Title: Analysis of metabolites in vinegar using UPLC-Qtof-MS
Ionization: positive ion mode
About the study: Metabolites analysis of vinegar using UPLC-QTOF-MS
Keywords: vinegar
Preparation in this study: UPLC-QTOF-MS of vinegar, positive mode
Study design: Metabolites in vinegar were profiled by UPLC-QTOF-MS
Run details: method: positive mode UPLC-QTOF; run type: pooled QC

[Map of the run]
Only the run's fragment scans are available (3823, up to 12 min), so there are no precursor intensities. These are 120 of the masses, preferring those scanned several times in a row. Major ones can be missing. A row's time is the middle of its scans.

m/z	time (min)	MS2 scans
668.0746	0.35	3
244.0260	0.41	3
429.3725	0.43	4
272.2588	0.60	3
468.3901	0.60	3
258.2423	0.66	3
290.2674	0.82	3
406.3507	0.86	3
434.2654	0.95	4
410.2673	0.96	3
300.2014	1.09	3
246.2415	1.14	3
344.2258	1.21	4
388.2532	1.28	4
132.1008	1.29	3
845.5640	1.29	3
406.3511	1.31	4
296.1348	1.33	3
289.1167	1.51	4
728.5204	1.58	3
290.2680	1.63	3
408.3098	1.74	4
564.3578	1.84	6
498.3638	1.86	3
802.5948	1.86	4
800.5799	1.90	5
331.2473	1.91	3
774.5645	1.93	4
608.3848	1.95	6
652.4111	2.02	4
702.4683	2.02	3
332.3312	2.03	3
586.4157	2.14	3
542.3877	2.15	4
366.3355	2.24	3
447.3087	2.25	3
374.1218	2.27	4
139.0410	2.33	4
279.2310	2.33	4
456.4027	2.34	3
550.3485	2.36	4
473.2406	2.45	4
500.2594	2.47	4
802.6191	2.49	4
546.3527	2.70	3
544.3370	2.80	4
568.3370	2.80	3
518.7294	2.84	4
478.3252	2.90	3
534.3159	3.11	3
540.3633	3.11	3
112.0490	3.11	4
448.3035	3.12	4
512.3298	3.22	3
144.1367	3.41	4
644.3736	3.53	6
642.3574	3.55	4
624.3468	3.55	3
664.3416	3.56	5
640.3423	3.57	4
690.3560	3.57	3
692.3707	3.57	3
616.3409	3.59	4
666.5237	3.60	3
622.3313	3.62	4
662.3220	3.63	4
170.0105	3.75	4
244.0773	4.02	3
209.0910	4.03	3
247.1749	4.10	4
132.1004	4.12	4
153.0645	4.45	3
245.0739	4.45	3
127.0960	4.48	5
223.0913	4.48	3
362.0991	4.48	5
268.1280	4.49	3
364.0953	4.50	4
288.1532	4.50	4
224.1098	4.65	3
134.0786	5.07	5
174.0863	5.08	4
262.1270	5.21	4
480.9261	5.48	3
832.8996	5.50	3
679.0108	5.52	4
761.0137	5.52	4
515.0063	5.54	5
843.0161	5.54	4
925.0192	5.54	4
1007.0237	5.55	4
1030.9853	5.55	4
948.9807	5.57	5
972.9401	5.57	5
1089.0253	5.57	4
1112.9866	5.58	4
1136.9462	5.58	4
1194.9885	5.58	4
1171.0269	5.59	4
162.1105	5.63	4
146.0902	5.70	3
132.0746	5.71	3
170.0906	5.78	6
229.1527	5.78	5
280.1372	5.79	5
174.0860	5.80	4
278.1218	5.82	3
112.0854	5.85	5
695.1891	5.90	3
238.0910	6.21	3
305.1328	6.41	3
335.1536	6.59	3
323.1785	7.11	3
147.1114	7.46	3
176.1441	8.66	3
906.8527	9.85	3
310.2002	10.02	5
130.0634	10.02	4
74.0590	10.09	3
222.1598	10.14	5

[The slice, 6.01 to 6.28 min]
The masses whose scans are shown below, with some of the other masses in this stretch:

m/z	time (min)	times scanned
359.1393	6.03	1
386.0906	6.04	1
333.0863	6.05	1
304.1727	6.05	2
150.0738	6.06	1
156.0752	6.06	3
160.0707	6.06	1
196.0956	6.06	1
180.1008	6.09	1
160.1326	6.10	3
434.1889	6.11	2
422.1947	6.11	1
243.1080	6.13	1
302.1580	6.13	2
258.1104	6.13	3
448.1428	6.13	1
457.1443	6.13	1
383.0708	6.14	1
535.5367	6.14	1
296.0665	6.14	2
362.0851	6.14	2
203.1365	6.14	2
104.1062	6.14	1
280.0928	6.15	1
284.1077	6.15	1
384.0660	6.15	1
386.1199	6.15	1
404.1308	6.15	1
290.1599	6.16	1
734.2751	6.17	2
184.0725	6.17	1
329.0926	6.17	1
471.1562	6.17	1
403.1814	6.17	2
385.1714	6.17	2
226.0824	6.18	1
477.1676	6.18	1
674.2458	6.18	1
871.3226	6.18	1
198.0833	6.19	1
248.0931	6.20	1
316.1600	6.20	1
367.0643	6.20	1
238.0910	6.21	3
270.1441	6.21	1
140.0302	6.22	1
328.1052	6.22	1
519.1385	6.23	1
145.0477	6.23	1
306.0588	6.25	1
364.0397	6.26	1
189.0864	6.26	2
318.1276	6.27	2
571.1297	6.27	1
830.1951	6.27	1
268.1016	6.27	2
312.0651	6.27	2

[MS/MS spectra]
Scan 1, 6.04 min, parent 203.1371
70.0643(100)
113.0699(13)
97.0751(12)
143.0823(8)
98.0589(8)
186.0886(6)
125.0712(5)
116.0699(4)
C9H19N2O3+; most likely C9H18N2O3 as [M+H]+. No structure assigned.
Peak assignments:
70.0643 C4H8N+ (C5H11NO3 lost)
97.0751 C5H9N2+ (C4H10O3 lost)
98.0589 C5H8NO+ (C4H11NO2 lost)
113.0699 C5H9N2O+ (C4H10O2 lost)
116.0699 C5H10NO2+ (C4H9NO lost)
125.0712 C6H9N2O+
143.0823 C6H11N2O2+ (C3H8O lost)

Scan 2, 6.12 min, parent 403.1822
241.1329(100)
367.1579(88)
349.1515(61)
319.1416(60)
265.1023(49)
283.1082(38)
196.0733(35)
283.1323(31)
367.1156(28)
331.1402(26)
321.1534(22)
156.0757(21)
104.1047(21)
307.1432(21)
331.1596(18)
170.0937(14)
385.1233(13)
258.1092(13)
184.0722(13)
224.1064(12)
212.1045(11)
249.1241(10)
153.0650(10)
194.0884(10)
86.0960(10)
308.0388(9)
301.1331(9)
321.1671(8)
C16H27N4O8+; most likely C16H26N4O8 as [M+H]+. No structure assigned. A better scan would help confirm this.
Candidates for C16H26N4O8 [M+H]+, with the chance of each:
Cn1cncc1CC(NC(=O)CCNCC(=O)C(O)C(O)C(O)CO)C(=O)O (in silico) (0.16)
not listed (0.84)
Peak assignments:
86.0960 C5H12N+
153.0650 C7H9N2O2+
156.0757 C6H10N3O2+
170.0937 C12H12N+
196.0733 C13H10NO+
212.1045 C14H14NO+
224.1064 C15H14NO+
241.1329 C15H17N2O+
249.1241 C13H17N2O3+ (C3H10N2O5 lost)
301.1331 C8H21N4O8+ (C8H6 lost)
319.1416 C15H19N4O4+
331.1596 C13H23N4O6+ (C3H4O2 lost)
349.1515 C16H21N4O5+ (3 H2O lost)
367.1579 C16H23N4O6+ (2 H2O lost)

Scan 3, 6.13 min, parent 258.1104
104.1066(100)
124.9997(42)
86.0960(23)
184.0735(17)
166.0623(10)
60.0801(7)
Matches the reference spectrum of Glycero-3-phosphocholine. Formula C8H20NO6P, ion [M+H]+, structure C[N+](C)(C)CCOP(=O)([O-])OCC(O)CO.
Peak assignments:
60.0801 C3H10N+ (C5H11O6P lost)
86.0960 C5H12N+ (C3H9O6P lost)
104.1066 C5H14NO+ (C3H7O5P lost)
124.9997 C2H6O4P+ (C6H15NO2 lost)
166.0623 C5H13NO3P+ (C3H8O3 lost)
184.0735 C5H15NO4P+ (C3H6O2 lost)

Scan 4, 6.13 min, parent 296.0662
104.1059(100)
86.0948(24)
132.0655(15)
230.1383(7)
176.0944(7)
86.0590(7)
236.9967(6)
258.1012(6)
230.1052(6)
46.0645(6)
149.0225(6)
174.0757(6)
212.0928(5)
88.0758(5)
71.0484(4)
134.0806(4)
Comes out with scan 3, and together they fit one molecule, C8H20NO6P, as [M+H]+ there and [M+K]+ here. From this scan alone: Low-mass fragments fit 104.1059 C5H14NO+, 86.0948 C5H12N+, 86.0590 C4H8NO+, 46.0645 C2H8N+. Possible markers: 104.1059 (choline), 86.0948 (leucine or isoleucine immonium). Ranked ion formulas (unconfirmed): C12H14N3O4S+, score 0.10. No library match.

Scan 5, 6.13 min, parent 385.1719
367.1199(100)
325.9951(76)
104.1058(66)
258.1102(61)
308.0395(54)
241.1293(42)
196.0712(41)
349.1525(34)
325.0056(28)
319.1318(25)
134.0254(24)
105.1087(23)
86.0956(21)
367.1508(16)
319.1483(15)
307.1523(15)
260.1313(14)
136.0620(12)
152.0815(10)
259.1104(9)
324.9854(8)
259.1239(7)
Appears at about the same time as scan 2, and together they fit one molecule, C16H26N4O8, as [M+H]+ there and [M+H-H2O]+ here. From this scan alone: Mass differences fit 2 H2O to 349.1525. Low-mass fragments fit 104.1058 C5H14NO+, 86.0956 C5H12N+. Possible markers: 104.1058 (choline), 86.0956 (leucine or isoleucine immonium). No confident formula. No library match.

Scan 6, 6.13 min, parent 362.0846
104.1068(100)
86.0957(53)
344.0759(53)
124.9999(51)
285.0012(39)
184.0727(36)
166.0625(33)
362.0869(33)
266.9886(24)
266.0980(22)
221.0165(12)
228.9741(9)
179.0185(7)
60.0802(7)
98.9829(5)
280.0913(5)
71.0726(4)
Mass differences fit H2O to 344.0759. Low-mass fragments fit 104.1068 C5H14NO+, 86.0957 C5H12N+, 60.0802 C3H10N+. Possible markers: 104.1068 (choline). Ranked ion formulas (unconfirmed): C12H21NNaO8S+, score 0.31; C15H17NNaO8+, score 0.16. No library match.

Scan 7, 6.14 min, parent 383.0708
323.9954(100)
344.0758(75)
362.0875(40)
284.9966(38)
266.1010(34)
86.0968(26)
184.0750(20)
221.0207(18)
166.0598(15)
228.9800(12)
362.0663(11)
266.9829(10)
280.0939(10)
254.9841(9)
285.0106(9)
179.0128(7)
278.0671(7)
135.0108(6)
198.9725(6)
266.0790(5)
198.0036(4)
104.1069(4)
Mass differences fit C3H9N to 323.9954, C6H10O5 to 221.0207. Low-mass fragments fit 86.0968 C5H12N+. No confident formula. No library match.

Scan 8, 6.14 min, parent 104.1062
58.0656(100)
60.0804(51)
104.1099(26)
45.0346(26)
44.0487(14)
Composition C5H14NO+; not identified further. Class: Organonitrogen compounds.
Peak assignments:
44.0487 C2H6N+ (C3H8O lost)
45.0346 C2H5O+ (C3H9N lost)
58.0656 C3H8N+ (C2H6O lost)
60.0804 C3H10N+ (C2H4O lost)

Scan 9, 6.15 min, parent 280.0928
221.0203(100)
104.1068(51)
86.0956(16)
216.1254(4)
Comes out with scan 3, and together they fit one molecule, C8H20NO6P, as [M+H]+ there and [M+Na]+ here. Best structure, with high confidence: Glycero-3-phosphocholine, C[N+](C)(C)CCOP(=O)([O-])OCC(O)CO (C8H20NO6P, [M+Na]+).

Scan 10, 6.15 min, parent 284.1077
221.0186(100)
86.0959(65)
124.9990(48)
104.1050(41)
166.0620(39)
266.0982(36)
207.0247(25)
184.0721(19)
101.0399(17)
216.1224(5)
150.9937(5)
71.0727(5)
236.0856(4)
Mass differences fit H2O to 266.0982. Low-mass fragments fit 104.1050 C5H14NO+, 86.0959 C5H12N+. Possible markers: 104.1050 (choline). No confident formula. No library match.

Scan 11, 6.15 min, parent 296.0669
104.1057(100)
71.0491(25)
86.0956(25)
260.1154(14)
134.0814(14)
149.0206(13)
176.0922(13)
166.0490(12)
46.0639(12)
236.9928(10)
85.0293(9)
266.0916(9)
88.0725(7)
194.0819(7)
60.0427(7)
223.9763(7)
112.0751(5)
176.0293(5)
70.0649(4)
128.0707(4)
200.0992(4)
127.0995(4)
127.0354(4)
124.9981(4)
Comes out with scan 3, and the two masses fit one molecule, C8H20NO6P, as [M+H]+ there and [M+K]+ here. Going by this scan only: Mass differences fit C3H9N to 236.9928. Ranked ion formulas (unconfirmed): C12H14N3O4S+, score 0.59. Top candidate: [M+H]+ of C12H13N3O4S. If C12H14N3O4S+: assigned ions: 236.9928 C9H5N2O4S+, 194.0819 C10H12NO3+, 166.0490 C8H8NO3+, 128.0707 C6H10NO2+, 124.9981 C4HN2O3+, 112.0751 C6H10NO+, 85.0293 C4H5O2+, 71.0491 C4H7O+, 70.0649 C4H8N+, 60.0427 C2H6NO+, 46.0639 C2H8N+. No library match.

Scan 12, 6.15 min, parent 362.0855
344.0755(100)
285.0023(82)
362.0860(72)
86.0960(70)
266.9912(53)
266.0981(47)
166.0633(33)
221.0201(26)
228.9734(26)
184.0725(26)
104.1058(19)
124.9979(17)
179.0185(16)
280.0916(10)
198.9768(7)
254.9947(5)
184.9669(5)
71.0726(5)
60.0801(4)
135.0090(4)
Mass differences fit H2O to 344.0755. Low-mass fragments fit 104.1058 C5H14NO+, 86.0960 C5H12N+. Possible markers: 104.1058 (choline). No confident formula. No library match.

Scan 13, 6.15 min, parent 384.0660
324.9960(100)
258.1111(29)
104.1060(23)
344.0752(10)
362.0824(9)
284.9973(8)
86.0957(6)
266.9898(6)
Mass differences fit C3H9N to 324.9960. Low-mass fragments fit 104.1060 C5H14NO+, 86.0957 C5H12N+. Possible markers: 104.1060 (choline). No confident formula. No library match.

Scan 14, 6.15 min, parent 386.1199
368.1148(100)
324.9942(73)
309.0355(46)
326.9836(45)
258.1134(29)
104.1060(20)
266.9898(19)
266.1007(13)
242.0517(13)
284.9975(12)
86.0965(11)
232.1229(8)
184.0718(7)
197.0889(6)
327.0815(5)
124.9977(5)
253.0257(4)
Low-mass fragments fit 104.1060 C5H14NO+, 86.0965 C5H12N+. Possible markers: 104.1060 (choline). No confident formula. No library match.

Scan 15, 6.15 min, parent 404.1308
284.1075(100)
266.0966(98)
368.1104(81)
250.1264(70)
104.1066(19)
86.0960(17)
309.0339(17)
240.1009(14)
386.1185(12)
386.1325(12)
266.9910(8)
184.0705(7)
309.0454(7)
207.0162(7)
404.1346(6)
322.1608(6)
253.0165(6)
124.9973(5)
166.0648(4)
Mass differences fit H2O to 386.1185, 2 H2O to 368.1104. Low-mass fragments fit 104.1066 C5H14NO+, 86.0960 C5H12N+. Possible markers: 104.1066 (choline). No confident formula. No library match.

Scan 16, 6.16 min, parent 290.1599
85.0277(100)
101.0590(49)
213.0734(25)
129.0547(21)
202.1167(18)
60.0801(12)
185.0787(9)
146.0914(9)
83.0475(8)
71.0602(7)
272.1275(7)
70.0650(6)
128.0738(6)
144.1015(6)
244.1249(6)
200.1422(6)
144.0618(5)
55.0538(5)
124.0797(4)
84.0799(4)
C13H24NO6+; most likely C13H23NO6 as [M+H]+. No structure assigned.
Peak assignments:
55.0538 C4H7+
60.0801 C3H10N+
70.0650 C4H8N+
83.0475 C5H7O+
84.0799 C5H10N+
85.0277 C4H5O2+
101.0590 C5H9O2+ (C8H15NO4 lost)
129.0547 C6H9O3+ (C7H15NO3 lost)
144.1015 C7H14NO2+ (C6H10O4 lost)
185.0787 C9H13O4+ (C4H11NO2 lost)
213.0734 C10H13O5+

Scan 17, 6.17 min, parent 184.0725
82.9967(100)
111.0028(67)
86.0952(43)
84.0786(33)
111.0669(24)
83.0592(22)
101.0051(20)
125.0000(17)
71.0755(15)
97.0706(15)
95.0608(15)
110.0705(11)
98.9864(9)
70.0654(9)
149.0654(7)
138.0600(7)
Mass differences fit C3H9N to 125.0000, H3PO4 to 86.0952. Low-mass fragments fit 95.0608 C5H7N2+, 86.0952 C5H12N+, 70.0654 C4H8N+. Possible markers: 86.0952 (leucine or isoleucine immonium). No confident formula. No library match.

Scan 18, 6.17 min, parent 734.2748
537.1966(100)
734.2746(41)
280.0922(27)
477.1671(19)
Ranked ion formulas (unconfirmed): C39H44NO13+, score 0.12. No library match.

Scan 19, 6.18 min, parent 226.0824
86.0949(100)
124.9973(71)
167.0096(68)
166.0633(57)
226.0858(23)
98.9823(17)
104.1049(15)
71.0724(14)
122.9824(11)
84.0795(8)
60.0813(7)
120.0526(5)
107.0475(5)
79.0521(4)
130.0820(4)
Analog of Phosphocholine (C[N+](C)(C)CCOP(=O)([O-])O); mass difference +42.0106, +C2H2O. That gives C7H16NO5P ([M+H]+). The link is tentative.
Peak assignments:
60.0813 C3H10N+ (C4H7O5P lost)
86.0949 C5H12N+ (C2H5O5P lost)
98.9823 H4O4P+ (C7H13NO lost)
104.1049 C5H14NO+ (C2H3O4P lost)
122.9824 C2H4O4P+ (C5H13NO lost)
124.9973 C2H6O4P+ (C5H11NO lost)
166.0633 C5H13NO3P+ (C2H4O2 lost)
167.0096 C4H8O5P+ (C3H9N lost)

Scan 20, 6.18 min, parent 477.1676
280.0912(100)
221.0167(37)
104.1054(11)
Low-mass fragments fit 104.1054 C5H14NO+. Ranked ion formulas (unconfirmed): C19H29N2O12+, score 0.09. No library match.

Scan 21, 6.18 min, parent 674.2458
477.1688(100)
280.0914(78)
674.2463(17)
Ranked ion formulas (unconfirmed): C26H44NO19+, score 0.27. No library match.

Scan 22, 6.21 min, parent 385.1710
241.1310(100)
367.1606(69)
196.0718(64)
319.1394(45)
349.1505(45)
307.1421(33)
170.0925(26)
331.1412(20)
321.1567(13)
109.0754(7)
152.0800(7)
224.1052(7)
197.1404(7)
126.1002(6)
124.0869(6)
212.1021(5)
Comes out with scan 2, and together they fit one molecule, C16H26N4O8, as [M+H]+ there and [M+H-H2O]+ here. The ion is then C16H25N4O7+.
Peak assignments:
109.0754 C6H9N2+
124.0869 C6H10N3+
126.1002 C6H12N3+
152.0800 C7H10N3O+
212.1021 C9H14N3O3+ (C7H11NO4 lost)
224.1052 C15H14NO+
241.1310 C15H17N2O+
319.1394 C15H19N4O4+
321.1567 C15H21N4O4+ (CH2O2 + H2O lost)
331.1412 C16H19N4O4+ (3 H2O lost)
349.1505 C16H21N4O5+ (2 H2O lost)
367.1606 C16H23N4O6+ (H2O lost)

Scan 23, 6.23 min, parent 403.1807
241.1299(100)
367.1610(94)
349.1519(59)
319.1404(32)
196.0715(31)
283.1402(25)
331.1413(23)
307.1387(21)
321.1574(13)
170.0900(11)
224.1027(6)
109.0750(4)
C16H27N4O8+; most likely C16H26N4O8 as [M+H]+. No structure assigned.
Candidates for C16H26N4O8 [M+H]+, with the chance of each:
Cn1cncc1CC(NC(=O)CCNCC(=O)C(O)C(O)C(O)CO)C(=O)O (in silico) (0.23)
not listed (0.77)
Peak assignments:
109.0750 C6H9N2+
170.0900 C7H12N3O2+
196.0715 C8H10N3O3+
224.1027 C10H14N3O3+ (C6H13NO5 lost)
241.1299 C10H17N4O3+ (C6H10O5 lost)
321.1574 C15H21N4O4+
331.1413 C16H19N4O4+
349.1519 C16H21N4O5+ (3 H2O lost)
367.1610 C16H23N4O6+ (2 H2O lost)

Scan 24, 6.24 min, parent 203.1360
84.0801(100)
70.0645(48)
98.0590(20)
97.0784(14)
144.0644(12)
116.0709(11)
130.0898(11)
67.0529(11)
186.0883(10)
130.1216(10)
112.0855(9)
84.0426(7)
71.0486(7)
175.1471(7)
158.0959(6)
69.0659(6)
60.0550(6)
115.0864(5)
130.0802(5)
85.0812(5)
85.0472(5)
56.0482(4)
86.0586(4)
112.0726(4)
Composition C9H19N2O3+; not identified further. Class: Carboxylic acids and derivatives.
Peak assignments:
56.0482 C3H6N+ (C6H13NO3 lost)
67.0529 C5H7+ (C4H12N2O3 lost)
70.0645 C4H8N+ (C5H11NO3 lost)
71.0486 C4H7O+ (C5H12N2O2 lost)
84.0426 C4H6NO+ (C5H13NO2 lost)
84.0801 C5H10N+ (C4H9NO3 lost)
86.0586 C4H8NO+ (C5H11NO2 lost)
98.0590 C5H8NO+ (C4H11NO2 lost)
115.0864 C5H11N2O+ (C4H8O2 lost)
116.0709 C5H10NO2+ (C4H9NO lost)
130.1216 C7H16NO+ (C2H3NO2 lost)
144.0644 C6H10NO3+ (C3H9N lost)

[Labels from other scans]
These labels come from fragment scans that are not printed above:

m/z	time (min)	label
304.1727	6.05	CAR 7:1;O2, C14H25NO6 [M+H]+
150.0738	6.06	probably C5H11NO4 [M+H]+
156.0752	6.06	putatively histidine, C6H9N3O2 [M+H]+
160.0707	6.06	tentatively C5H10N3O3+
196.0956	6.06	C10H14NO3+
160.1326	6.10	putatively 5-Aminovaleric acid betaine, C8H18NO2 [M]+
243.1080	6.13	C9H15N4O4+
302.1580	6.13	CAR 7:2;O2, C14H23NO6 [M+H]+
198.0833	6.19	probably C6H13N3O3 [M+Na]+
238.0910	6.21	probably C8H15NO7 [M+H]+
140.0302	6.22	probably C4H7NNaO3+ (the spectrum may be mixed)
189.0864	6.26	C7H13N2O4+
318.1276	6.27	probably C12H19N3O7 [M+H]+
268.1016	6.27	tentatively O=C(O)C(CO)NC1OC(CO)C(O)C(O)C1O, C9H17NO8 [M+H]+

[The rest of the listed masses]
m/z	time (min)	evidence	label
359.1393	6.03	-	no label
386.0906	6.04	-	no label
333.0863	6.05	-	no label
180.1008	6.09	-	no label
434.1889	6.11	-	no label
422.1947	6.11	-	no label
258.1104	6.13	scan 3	putatively Glycero-3-phosphocholine, C8H20NO6P [M+H]+
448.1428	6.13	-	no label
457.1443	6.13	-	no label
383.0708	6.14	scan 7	no label
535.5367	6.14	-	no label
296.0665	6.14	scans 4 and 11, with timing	probably [M+K]+ of the molecule that gives 258.1104 (putatively Glycero-3-phosphocholine)
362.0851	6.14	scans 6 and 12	no label
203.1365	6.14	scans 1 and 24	probably C9H18N2O3 [M+H]+
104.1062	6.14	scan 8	C5H14NO+
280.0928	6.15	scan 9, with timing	probably [M+Na]+ of the molecule that gives 258.1104 (putatively Glycero-3-phosphocholine)
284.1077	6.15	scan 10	no label
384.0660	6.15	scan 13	no label
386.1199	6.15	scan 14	no label
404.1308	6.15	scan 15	no label
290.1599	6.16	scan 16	probably C13H23NO6 [M+H]+
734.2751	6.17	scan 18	no label
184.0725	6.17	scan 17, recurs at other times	no label (perhaps background, or a peak's tail)
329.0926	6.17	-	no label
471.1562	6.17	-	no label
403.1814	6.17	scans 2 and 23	probably C16H26N4O8 [M+H]+
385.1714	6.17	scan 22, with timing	probably [M+H-H2O]+ of the molecule that gives 403.1814 (C16H26N4O8)
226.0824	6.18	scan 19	probably C7H16NO5P [M+H]+
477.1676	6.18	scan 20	no label
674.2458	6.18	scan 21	no label
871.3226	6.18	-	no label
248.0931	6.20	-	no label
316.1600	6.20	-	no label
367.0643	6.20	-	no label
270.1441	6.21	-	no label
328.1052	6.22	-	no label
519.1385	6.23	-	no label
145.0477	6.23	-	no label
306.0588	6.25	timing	probably [M+K]+ of the molecule that gives 268.1016 (tentatively O=C(O)C(CO)NC1OC(CO)C(O)C(O)C1O)
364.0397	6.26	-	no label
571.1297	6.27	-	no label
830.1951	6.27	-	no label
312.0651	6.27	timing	probably [M+2Na-H]+ of the molecule that gives 268.1016 (tentatively O=C(O)C(CO)NC1OC(CO)C(O)C(O)C1O)

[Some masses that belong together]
- At 6.13 min, 3 masses probably come from one molecule, putatively Glycero-3-phosphocholine (C8H20NO6P): 258.1104 [M+H]+, 280.0928 [M+Na]+ and 296.0665 [M+K]+.
- At 6.17 min, 2 masses probably come from one molecule, C16H26N4O8: 403.1814 [M+H]+ and 385.1714 [M+H-H2O]+.
- At 6.27 min, 3 masses probably come from one molecule, tentatively O=C(O)C(CO)NC1OC(CO)C(O)C(O)C1O (C9H17NO8): 268.1016 [M+H]+, 306.0588 [M+K]+ and 312.0651 [M+2Na-H]+.